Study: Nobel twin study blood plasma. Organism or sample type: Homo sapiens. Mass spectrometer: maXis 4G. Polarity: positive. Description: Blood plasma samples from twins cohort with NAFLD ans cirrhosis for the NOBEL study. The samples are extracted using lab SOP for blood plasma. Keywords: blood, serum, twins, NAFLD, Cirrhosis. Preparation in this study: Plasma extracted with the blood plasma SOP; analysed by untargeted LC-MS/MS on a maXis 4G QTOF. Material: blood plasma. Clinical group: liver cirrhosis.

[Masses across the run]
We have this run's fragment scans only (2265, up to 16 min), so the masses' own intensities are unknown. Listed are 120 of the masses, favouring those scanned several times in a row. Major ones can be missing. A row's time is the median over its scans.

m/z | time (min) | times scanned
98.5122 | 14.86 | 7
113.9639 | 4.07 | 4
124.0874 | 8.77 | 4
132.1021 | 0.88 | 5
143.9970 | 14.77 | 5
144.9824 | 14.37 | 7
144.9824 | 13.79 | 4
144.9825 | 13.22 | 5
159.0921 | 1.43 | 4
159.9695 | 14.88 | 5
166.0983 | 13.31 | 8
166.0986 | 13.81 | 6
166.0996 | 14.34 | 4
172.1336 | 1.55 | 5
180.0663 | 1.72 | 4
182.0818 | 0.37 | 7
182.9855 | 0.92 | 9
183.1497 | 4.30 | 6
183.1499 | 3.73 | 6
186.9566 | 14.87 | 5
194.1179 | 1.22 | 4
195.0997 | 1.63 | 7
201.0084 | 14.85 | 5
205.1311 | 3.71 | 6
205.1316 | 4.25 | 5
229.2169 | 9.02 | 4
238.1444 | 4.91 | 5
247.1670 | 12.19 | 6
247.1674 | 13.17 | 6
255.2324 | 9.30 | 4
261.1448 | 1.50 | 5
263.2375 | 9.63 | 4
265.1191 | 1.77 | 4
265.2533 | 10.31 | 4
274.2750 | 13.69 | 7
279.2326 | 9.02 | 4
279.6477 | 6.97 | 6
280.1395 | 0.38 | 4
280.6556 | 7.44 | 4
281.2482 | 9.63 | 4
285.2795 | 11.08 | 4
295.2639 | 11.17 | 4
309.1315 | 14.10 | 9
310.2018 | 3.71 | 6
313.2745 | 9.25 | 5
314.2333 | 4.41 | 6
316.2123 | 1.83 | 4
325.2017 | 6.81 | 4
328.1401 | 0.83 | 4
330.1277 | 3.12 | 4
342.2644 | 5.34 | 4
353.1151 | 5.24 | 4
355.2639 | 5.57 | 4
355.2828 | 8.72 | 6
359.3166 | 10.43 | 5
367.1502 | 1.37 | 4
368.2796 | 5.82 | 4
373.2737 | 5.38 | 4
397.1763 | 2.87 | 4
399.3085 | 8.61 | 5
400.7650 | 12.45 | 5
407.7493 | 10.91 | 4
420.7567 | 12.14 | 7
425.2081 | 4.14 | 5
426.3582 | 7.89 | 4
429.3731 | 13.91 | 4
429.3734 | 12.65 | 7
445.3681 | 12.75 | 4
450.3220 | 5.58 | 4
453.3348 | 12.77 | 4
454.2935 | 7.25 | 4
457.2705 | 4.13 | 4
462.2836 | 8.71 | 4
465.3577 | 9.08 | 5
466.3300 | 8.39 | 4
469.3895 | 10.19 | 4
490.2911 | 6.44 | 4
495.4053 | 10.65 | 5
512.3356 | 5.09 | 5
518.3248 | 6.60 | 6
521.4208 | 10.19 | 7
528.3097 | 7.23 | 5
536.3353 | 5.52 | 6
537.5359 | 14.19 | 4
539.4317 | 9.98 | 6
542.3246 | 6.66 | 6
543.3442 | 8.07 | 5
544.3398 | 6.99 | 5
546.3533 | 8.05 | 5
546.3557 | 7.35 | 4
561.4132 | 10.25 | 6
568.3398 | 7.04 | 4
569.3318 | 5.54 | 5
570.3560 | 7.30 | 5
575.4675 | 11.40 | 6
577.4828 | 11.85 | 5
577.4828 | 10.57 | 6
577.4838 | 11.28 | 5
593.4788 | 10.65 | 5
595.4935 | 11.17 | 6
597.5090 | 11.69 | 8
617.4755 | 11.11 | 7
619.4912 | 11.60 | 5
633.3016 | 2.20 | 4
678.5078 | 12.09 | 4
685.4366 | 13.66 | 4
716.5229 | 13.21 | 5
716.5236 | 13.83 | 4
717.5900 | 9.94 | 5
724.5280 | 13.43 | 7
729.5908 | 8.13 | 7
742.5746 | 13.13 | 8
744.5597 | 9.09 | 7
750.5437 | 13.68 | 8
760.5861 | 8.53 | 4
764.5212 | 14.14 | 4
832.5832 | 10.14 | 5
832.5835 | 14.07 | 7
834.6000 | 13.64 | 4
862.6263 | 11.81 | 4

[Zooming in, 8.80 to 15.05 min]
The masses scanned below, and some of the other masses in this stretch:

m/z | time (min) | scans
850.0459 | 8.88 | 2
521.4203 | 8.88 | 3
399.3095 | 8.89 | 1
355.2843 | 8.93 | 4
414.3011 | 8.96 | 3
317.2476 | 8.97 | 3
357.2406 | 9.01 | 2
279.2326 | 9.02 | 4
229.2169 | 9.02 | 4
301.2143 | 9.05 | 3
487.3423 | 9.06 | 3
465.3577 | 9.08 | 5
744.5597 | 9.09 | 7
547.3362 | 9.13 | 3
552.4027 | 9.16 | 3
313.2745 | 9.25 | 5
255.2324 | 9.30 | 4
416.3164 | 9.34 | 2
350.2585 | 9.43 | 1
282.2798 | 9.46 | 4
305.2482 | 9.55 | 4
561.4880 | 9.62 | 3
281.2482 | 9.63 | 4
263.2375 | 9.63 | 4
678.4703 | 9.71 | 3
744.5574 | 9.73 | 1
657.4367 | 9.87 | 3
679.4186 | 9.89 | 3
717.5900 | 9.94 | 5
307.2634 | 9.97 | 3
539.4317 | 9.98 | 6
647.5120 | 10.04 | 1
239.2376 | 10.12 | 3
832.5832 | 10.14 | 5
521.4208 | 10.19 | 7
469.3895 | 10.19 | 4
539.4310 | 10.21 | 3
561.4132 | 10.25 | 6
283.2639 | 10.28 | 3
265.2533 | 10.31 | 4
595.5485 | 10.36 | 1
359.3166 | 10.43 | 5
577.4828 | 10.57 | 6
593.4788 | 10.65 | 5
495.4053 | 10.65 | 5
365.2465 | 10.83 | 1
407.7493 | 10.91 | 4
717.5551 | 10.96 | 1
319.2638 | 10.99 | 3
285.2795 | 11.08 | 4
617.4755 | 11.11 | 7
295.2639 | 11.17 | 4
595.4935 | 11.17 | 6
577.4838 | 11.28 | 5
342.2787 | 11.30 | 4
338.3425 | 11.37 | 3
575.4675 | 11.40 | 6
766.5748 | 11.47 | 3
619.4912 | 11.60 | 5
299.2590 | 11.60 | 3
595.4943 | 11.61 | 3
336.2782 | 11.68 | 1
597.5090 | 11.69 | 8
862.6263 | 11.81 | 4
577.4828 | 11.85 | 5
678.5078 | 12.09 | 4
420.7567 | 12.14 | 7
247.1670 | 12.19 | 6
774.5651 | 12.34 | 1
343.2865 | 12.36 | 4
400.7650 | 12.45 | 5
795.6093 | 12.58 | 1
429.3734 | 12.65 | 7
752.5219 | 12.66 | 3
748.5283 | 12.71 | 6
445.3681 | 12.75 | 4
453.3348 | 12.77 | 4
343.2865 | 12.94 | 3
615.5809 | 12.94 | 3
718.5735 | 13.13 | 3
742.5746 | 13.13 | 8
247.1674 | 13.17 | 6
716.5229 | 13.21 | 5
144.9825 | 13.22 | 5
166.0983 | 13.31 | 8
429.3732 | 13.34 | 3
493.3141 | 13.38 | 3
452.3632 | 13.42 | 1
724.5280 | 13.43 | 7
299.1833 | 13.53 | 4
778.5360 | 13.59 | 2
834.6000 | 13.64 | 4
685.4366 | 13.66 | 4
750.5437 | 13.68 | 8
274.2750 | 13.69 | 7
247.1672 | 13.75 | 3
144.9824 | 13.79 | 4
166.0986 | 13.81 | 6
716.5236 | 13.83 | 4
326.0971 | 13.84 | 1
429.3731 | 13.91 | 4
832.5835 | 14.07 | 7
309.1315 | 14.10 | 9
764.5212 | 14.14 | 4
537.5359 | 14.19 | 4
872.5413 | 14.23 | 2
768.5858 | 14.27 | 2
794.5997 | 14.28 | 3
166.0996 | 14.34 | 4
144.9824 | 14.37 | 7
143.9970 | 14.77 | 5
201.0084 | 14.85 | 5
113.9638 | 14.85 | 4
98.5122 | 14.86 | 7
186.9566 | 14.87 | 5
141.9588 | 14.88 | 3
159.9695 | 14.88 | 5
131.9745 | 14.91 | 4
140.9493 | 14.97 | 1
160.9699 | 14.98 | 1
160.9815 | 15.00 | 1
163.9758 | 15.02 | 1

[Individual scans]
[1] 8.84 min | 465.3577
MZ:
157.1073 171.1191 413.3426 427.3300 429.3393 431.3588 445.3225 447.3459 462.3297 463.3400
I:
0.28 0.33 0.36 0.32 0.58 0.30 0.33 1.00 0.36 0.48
Ion formula C28H49O5+; adduct and structure open. Much of the strong signal is not assigned to this ion.

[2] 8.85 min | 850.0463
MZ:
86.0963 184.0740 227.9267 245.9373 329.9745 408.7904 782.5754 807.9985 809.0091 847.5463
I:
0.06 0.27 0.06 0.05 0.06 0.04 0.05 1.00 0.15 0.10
Losses from the precursor: C3H6 to 807.9985. By mass alone: 86.0963 C5H12N+. Formula: undetermined. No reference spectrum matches.

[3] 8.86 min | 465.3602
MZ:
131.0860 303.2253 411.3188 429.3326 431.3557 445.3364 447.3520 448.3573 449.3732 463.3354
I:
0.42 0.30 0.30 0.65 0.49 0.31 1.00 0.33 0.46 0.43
Ion formula C28H49O5+; adduct and structure open. A better scan would help confirm this.

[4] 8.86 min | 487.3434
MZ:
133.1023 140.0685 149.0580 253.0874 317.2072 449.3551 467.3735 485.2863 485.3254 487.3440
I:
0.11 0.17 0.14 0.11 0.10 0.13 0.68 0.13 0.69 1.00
Best ion formula, uncertain: C30H47O5+.

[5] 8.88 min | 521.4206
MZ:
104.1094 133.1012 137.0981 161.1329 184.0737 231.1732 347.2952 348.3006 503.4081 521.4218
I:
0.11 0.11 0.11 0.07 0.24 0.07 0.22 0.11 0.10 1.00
By mass alone: 161.1329 C12H17+, 133.1012 C10H13+. Formula: undetermined. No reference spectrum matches.

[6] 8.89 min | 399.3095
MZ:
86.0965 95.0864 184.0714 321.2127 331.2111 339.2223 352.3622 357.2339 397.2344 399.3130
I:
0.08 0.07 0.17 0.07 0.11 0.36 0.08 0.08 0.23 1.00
By mass alone: 95.0864 C7H11+, 86.0965 C5H12N+. Formula: undetermined. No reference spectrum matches.

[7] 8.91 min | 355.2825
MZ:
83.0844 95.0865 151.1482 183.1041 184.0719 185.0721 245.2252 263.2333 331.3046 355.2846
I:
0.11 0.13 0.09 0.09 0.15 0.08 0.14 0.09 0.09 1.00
By mass alone: 151.1482 C11H19+, 95.0865 C7H11+. Formula: undetermined. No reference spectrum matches.

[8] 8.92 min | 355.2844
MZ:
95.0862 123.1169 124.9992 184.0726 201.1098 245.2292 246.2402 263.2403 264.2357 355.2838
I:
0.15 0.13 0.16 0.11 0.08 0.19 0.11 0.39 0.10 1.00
Best ion formula, uncertain: C21H39O4+.

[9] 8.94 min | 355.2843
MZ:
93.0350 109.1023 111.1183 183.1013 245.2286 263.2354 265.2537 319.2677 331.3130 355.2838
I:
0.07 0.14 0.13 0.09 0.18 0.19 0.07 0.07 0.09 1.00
Best ion formula, uncertain: C21H39O4+.

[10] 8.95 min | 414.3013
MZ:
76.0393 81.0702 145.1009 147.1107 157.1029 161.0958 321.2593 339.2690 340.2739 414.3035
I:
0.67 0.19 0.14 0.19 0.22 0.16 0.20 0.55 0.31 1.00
Losses from the precursor: C2H5NO2 to 339.2690. By mass alone: 145.1009 C11H13+, 81.0702 C6H9+, 76.0393 C2H6NO2+. Formula: undetermined. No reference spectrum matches.

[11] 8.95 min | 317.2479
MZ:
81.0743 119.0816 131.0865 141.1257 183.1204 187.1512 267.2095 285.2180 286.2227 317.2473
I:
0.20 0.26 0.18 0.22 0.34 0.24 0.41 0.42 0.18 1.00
Best ion formula, uncertain: C21H33O2+. Much of the strong signal is not assigned to this ion.

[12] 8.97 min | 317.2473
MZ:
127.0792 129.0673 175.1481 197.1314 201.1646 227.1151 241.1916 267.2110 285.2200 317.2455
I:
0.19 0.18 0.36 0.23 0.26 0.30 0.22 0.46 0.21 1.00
Formula: undetermined. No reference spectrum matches.

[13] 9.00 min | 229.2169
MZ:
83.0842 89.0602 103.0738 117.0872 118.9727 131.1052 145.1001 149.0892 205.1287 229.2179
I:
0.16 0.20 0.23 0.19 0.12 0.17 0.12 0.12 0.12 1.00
Ion C14H29O2+, likely [M+H]+ of C14H28O2; structure open.

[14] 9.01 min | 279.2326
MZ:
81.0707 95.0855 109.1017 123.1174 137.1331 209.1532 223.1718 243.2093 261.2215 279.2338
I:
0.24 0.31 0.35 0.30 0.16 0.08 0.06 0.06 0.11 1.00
Probably FA 18:3, C18H30O2, as [M+H]+. Confidence 0.80.
Fragment ions: m/z 81.0707 C6H9+; m/z 95.0855 C7H11+; m/z 109.1017 C8H13+; m/z 123.1174 C9H15+; m/z 137.1331 C10H17+; m/z 209.1532 C13H21O2+; m/z 261.2215 C18H29O+; m/z 279.2338 C18H31O2+ (precursor)

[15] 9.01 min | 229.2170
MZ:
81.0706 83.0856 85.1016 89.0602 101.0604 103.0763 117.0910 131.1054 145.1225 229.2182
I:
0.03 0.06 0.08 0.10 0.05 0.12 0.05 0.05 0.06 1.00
Formula candidates: C14H29O2+, score 0.91. The first would be C14H28O2 as [M+H]+. Under C14H29O2+: fragment formulas: 145.1225 C8H17O2+, 117.0910 C6H13O2+, 103.0763 C5H11O2+, 101.0604 C5H9O2+, 85.1016 C6H13+, 83.0856 C6H11+, 81.0706 C6H9+. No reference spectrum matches.

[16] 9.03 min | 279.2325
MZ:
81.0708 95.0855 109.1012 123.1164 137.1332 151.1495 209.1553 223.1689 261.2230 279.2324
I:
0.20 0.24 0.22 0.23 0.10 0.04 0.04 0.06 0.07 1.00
Ion formula C18H31O2+; adduct and structure open. Confidence 1.00.
Fragment ions: m/z 81.0708 C6H9+; m/z 95.0855 C7H11+; m/z 109.1012 C8H13+; m/z 123.1164 C9H15+; m/z 137.1332 C10H17+; m/z 223.1689 C14H23O2+; m/z 261.2230 C18H29O+; m/z 279.2324 C18H31O2+ (precursor)

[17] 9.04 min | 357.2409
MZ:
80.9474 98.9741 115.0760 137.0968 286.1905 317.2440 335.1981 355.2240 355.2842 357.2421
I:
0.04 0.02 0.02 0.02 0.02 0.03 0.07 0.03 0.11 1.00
Best ion formula, uncertain: C21H32F3O+. A better scan would help confirm this.

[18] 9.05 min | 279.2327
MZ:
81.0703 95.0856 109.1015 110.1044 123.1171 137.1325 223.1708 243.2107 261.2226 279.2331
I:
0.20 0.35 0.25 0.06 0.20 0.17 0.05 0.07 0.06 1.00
Tentatively the lipid FA 18:3 (C18H30O2, [M+H]+). Confidence 0.57.
Fragment ions: m/z 81.0703 C6H9+; m/z 95.0856 C7H11+; m/z 109.1015 C8H13+; m/z 123.1171 C9H15+; m/z 137.1325 C10H17+; m/z 243.2107 C18H27+; m/z 261.2226 C18H29O+; m/z 279.2331 C18H31O2+ (precursor)

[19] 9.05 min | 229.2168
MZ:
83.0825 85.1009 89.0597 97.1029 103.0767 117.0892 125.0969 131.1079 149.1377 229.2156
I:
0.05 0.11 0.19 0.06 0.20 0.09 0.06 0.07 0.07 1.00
Ion formula C14H29O2+; adduct and structure open. A better scan would help confirm this.

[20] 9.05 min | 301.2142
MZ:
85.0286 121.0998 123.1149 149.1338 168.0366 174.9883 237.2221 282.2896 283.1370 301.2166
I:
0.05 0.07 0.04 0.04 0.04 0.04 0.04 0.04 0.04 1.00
Elutes with scan 14, and the two masses fit one molecule, C18H30O2, as [M+H]+ there and [M+Na]+ here. From this scan alone: By mass alone: 85.0286 C4H5O2+. Formula: undetermined. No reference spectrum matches.

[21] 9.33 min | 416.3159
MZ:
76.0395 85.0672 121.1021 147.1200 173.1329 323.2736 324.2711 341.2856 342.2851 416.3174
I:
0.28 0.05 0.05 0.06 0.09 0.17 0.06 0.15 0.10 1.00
Ion formula C26H42NO3+; adduct and structure open. Confidence 1.00.
Fragment ions: m/z 76.0395 C2H6NO2+; m/z 121.1021 C9H13+; m/z 173.1329 C13H17+; m/z 323.2736 C24H35+; m/z 341.2856 C24H37O+; m/z 416.3174 C26H42NO3+ (precursor)

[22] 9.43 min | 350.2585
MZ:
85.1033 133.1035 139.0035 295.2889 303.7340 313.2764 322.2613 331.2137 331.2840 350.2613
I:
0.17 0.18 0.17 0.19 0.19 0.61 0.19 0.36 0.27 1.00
Formula: undetermined. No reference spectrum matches.

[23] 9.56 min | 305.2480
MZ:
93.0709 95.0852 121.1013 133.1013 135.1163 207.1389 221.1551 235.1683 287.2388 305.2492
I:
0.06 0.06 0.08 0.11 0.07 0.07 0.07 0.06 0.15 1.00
Ion formula C20H33O2+; adduct and structure open. Confidence 1.00.
Fragment ions: m/z 93.0709 C7H9+; m/z 95.0852 C7H11+; m/z 121.1013 C9H13+; m/z 133.1013 C10H13+; m/z 135.1163 C10H15+; m/z 207.1389 C13H19O2+; m/z 287.2388 C20H31O+; m/z 305.2492 C20H33O2+ (precursor)

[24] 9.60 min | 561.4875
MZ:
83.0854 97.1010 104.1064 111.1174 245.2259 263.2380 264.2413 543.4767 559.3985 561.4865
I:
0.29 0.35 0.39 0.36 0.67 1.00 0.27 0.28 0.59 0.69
Ion formula C36H65O4+; adduct and structure open. Confidence 1.00.
Fragment ions: m/z 83.0854 C6H11+; m/z 97.1010 C7H13+; m/z 111.1174 C8H15+; m/z 245.2259 C18H29+; m/z 263.2380 C18H31O+; m/z 543.4767 C36H63O3+; m/z 561.4865 C36H65O4+ (precursor)

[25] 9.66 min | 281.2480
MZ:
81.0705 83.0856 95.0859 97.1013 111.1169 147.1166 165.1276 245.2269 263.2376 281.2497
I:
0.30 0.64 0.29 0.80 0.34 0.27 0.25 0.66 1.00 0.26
Ion formula C18H33O2+; adduct and structure open. Confidence 1.00. Likely class: Fatty Acyls.
Fragment ions: m/z 81.0705 C6H9+; m/z 83.0856 C6H11+; m/z 95.0859 C7H11+; m/z 97.1013 C7H13+; m/z 111.1169 C8H15+; m/z 147.1166 C11H15+; m/z 165.1276 C11H17O+; m/z 245.2269 C18H29+; m/z 263.2376 C18H31O+; m/z 281.2497 C18H33O2+ (precursor)

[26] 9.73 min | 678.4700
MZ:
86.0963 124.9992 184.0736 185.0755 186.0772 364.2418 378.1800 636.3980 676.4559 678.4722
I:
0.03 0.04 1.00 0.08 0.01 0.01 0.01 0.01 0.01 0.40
Ion formula C35H69NO9P+; adduct and structure open. Confidence 0.98.
Fragment ions: m/z 184.0736 C5H15NO4P+; m/z 678.4722 C35H69NO9P+ (precursor)

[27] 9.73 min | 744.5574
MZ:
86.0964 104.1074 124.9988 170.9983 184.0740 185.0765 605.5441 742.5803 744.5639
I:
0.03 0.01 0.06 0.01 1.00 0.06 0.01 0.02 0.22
Ion formula C41H79NO8P+; adduct and structure open. Confidence 1.00.
Fragment ions: m/z 184.0740 C5H15NO4P+; m/z 744.5639 C41H79NO8P+ (precursor)

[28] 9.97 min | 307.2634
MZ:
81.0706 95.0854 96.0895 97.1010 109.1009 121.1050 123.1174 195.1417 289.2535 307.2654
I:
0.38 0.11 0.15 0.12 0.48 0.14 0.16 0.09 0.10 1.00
Ion formula C20H35O2+; adduct and structure open. Confidence 1.00.
Fragment ions: m/z 81.0706 C6H9+; m/z 95.0854 C7H11+; m/z 97.1010 C7H13+; m/z 109.1009 C8H13+; m/z 123.1174 C9H15+; m/z 289.2535 C20H33O+; m/z 307.2654 C20H35O2+ (precursor)

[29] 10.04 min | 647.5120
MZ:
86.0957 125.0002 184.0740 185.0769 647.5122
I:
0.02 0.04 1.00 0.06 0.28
Ion C35H72N2O6P+, likely [M+H]+ of C35H71N2O6P; structure open. Confidence 1.00.
Fragment ions: m/z 184.0740 C5H15NO4P+; m/z 647.5122 C35H72N2O6P+ (precursor)

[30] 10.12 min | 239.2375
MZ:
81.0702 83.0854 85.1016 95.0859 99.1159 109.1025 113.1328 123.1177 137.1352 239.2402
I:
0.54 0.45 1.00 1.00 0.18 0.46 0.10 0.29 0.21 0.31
Ion formula C16H31O+; adduct and structure open. May be an in-source fragment. Confidence 1.00.
Fragment ions: m/z 81.0702 C6H9+; m/z 83.0854 C6H11+; m/z 85.1016 C6H13+; m/z 95.0859 C7H11+; m/z 113.1328 C8H17+; m/z 123.1177 C9H15+; m/z 239.2402 C16H31O+ (precursor)

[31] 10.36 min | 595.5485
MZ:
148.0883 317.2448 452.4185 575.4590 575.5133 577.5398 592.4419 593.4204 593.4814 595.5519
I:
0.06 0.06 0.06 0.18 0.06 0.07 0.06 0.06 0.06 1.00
Losses from the precursor: H2O to 577.5398. Formula: undetermined. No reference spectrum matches.

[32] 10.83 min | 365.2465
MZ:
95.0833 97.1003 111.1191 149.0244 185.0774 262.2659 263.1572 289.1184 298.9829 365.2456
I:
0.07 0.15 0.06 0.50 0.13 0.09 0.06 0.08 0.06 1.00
Best ion formula, uncertain: C23H34NaO2+. Another ion of the same compound would help confirm this.

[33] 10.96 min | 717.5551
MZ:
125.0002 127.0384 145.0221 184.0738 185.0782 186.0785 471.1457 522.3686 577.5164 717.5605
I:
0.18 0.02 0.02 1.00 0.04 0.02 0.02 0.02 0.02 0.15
Best ion formula, uncertain: C39H78N2O7P+.
Fragment ions: m/z 125.0002 C2H6O4P+; m/z 184.0738 C5H15NO4P+; m/z 717.5605 C39H78N2O7P+ (precursor)

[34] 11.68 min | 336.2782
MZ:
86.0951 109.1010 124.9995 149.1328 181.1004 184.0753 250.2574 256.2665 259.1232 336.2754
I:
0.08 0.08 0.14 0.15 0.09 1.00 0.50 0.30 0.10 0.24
By mass alone: 109.1010 C8H13+. Formula: undetermined. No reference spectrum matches.

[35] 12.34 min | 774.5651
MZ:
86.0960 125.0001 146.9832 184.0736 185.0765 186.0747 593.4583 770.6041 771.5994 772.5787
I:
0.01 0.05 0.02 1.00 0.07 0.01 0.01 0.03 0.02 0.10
Tentatively the lipid PC 34:2;O (C42H80NO9P, [M+H]+). Confidence 0.77.
Fragment ions: m/z 125.0001 C2H6O4P+; m/z 184.0736 C5H15NO4P+

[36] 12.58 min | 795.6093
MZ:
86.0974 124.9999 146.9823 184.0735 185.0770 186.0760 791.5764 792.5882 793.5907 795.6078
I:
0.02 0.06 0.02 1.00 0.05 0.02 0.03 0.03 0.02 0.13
Probably PC O-38:5, C46H84NO7P, as [M+H]+. The selected precursor is its M+1 isotope peak. Confidence 0.88.

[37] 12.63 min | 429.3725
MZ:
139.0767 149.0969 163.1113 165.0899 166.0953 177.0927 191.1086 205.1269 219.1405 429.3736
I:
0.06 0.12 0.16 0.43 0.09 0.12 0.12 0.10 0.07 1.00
Ion formula C29H49O2+; adduct and structure open.

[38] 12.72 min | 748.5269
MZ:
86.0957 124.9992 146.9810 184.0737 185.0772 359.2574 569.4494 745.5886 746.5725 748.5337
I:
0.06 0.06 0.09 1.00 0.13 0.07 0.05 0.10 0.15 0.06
Best ion formula, uncertain: C43H75NO7P+. Confidence 0.70.
Fragment ions: m/z 86.0957 C5H12N+; m/z 124.9992 C2H6O4P+; m/z 184.0737 C5H15NO4P+; m/z 359.2574 C23H35O3+; m/z 748.5337 C43H75NO7P+ (precursor)

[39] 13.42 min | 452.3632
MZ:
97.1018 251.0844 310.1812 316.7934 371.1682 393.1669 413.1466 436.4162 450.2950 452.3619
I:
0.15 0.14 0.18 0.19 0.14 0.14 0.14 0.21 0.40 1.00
By mass alone: 97.1018 C7H13+. Formula: undetermined. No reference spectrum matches.

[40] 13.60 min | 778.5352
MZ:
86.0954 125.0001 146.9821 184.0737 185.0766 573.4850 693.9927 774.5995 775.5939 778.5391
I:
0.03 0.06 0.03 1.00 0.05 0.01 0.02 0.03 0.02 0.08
Ion C44H77NO8P+, likely [M+H]+ of C44H76NO8P; structure open. Confidence 0.89. Likely class: Glycerophospholipids. A better scan would help confirm this.
Fragment ions: m/z 125.0001 C2H6O4P+; m/z 184.0737 C5H15NO4P+; m/z 778.5391 C44H77NO8P+ (precursor)

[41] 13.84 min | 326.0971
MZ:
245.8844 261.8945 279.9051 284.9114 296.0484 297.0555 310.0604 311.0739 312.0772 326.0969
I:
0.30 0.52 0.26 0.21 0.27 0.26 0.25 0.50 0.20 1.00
Best ion formula, uncertain: C17H16N3O2S+. A better scan would help confirm this.

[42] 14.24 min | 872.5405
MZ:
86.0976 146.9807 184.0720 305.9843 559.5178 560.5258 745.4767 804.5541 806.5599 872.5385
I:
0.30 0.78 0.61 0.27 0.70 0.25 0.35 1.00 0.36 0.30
Best ion formula, uncertain: C47H80NNaO10P+. Another ion of the same compound would help confirm this. Confidence 0.77.
Fragment ions: m/z 146.9807 C3HNO6+•; m/z 560.5258 C33H70NO5+; m/z 872.5385 C47H80NNaO10P+ (precursor)

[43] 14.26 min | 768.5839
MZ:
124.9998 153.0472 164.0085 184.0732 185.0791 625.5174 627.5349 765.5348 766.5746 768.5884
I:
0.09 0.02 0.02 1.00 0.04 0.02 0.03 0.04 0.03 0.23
Best ion formula, uncertain: C44H81NO7P+. The selected precursor is its M+2 isotope peak. Confidence 0.83.

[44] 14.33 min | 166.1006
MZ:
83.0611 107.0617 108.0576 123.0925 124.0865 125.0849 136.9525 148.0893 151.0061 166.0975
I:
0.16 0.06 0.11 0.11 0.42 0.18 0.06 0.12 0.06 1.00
Losses from the precursor: H2O to 148.0893. Formula: undetermined. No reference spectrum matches.

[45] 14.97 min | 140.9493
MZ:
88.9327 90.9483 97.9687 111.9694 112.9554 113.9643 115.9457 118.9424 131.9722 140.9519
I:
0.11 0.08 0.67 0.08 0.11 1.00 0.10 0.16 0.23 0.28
Likely inorganic or metal-containing ion. Confidence 0.80.

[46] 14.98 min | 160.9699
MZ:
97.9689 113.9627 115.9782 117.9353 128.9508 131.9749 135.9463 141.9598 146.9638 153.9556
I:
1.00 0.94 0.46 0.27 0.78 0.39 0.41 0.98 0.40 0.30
Likely inorganic or metal-containing ion. Confidence 0.65.

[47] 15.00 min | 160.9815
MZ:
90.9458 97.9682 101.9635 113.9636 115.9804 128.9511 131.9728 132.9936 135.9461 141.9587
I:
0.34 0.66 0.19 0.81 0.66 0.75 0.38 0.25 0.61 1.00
Likely inorganic or metal-containing ion. Confidence 0.65.

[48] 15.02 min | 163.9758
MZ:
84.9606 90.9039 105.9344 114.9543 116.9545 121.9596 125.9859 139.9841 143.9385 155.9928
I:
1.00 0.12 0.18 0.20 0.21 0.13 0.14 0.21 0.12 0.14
Likely inorganic or metal-containing ion. Confidence 0.65.

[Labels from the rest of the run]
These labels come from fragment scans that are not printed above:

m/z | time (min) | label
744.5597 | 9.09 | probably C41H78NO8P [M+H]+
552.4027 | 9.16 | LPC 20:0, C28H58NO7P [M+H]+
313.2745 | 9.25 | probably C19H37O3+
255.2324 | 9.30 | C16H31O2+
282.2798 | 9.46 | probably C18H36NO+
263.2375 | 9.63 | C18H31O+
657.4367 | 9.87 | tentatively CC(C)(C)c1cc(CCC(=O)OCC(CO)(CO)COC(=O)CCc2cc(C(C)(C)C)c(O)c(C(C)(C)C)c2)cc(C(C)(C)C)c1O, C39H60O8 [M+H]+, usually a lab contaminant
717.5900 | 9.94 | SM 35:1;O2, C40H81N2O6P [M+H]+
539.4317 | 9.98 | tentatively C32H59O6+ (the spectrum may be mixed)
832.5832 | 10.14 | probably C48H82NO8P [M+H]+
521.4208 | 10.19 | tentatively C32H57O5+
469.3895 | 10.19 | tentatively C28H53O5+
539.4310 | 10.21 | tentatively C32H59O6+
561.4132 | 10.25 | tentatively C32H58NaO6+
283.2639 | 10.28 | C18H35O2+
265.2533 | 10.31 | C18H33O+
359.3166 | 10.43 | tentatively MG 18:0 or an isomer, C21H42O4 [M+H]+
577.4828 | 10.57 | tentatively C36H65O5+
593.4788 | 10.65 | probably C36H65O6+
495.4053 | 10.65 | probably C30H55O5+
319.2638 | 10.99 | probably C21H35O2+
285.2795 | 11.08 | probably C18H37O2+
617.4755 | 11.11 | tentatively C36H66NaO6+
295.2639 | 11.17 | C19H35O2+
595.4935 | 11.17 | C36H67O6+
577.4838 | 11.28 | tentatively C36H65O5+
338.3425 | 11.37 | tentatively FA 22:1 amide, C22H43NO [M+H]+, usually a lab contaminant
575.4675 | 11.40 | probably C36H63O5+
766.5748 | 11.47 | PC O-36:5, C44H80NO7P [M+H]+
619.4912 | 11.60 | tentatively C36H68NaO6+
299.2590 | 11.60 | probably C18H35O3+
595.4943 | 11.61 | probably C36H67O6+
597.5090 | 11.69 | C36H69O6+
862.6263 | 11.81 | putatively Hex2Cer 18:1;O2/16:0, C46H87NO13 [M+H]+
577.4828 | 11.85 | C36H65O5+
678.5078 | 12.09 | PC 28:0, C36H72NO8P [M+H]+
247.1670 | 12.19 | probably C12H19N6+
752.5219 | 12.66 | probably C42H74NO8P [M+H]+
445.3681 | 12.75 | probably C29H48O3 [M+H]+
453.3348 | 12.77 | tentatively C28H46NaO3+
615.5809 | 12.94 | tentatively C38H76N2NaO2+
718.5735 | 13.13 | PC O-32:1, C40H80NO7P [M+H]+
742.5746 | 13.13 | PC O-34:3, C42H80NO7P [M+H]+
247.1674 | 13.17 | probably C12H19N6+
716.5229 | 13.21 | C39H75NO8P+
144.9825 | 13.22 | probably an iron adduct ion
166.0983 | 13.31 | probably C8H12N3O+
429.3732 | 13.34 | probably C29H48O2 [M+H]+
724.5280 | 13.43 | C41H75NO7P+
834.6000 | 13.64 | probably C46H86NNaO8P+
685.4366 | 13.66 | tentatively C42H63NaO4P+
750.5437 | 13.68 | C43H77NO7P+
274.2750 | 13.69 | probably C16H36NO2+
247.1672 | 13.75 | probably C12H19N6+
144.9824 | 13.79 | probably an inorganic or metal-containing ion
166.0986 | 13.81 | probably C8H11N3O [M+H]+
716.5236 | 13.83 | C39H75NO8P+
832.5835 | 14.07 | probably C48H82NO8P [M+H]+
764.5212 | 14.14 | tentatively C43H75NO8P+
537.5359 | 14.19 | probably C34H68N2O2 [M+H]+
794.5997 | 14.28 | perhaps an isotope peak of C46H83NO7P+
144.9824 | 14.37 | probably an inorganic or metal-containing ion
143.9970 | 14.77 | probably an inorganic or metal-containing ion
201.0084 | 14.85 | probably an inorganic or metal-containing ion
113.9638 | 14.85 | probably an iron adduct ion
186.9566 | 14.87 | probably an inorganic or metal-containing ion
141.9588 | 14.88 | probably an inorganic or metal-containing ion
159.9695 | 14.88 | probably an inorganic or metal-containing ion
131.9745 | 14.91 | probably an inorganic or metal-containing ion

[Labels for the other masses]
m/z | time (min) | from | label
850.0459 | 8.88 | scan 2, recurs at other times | unknown (perhaps background, or a peak's tail)
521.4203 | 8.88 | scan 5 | unknown
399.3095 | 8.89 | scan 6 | unknown
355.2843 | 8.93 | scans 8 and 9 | tentatively C21H39O4+
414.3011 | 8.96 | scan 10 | unknown
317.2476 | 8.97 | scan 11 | tentatively C21H33O2+ (the spectrum may be mixed)
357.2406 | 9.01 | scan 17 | tentatively C21H32F3O+
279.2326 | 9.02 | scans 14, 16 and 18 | likely FA 18:3, C18H30O2 [M+H]+
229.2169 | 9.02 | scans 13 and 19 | probably C14H28O2 [M+H]+
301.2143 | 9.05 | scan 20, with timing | probably [M+Na]+ of the molecule that gives 279.2326 (likely FA 18:3)
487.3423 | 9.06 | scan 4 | tentatively C30H47O5+
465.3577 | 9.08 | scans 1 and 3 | probably C28H49O5+ (the spectrum may be mixed)
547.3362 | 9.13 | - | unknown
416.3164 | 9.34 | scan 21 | C26H42NO3+
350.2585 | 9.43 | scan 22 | unknown
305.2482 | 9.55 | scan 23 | C20H33O2+
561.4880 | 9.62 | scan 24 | C36H65O4+
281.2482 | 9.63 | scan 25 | C18H33O2+
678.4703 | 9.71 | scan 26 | C35H69NO9P+
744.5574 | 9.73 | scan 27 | C41H79NO8P+
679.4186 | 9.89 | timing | probably [M+Na]+ of the molecule that gives 657.4367 (C39H60O8), usually a lab contaminant
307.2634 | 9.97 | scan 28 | C20H35O2+
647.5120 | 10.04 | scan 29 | probably C35H71N2O6P [M+H]+
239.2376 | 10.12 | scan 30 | C16H31O+
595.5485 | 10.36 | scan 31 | unknown
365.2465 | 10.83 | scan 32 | tentatively C23H34NaO2+
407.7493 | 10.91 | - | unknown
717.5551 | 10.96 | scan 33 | tentatively C39H78N2O7P+
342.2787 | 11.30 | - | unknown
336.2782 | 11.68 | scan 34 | unknown
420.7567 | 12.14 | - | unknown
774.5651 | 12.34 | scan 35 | tentatively PC 34:2;O, C42H80NO9P [M+H]+
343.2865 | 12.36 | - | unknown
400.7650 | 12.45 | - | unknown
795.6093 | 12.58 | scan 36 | perhaps an isotope peak of C46H85NO7P+
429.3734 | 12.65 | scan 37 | probably C29H49O2+
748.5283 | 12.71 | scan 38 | tentatively C43H75NO7P+
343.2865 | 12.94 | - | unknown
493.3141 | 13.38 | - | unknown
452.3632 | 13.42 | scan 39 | unknown
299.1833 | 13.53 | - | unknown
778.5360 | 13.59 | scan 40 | probably C44H76NO8P [M+H]+
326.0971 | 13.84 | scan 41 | tentatively C17H16N3O2S+
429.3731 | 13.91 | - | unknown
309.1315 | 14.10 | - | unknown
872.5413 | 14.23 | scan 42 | tentatively C47H80NNaO10P+
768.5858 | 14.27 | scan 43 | perhaps an isotope peak of C44H81NO7P+
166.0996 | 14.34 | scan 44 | unknown
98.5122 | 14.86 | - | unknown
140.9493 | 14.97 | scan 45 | probably an inorganic or metal-containing ion
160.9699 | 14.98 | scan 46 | probably an inorganic or metal-containing ion
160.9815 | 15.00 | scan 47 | probably an inorganic or metal-containing ion
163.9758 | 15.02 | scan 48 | probably an inorganic or metal-containing ion

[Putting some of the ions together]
- At 9.02 min, 2 masses probably come from one molecule, likely FA 18:3 (C18H30O2): 279.2326 [M+H]+ and 301.2143 [M+Na]+.
- At 9.87 min, 2 masses probably come from one molecule, tentatively CC(C)(C)c1cc(CCC(=O)OCC(CO)(CO)COC(=O)CCc2cc(C(C)(C)C)c(O)c(C(C)(C)C)c2)cc(C(C)(C)C)c1O (C39H60O8), usually a lab contaminant: 657.4367 [M+H]+ and 679.4186 [M+Na]+.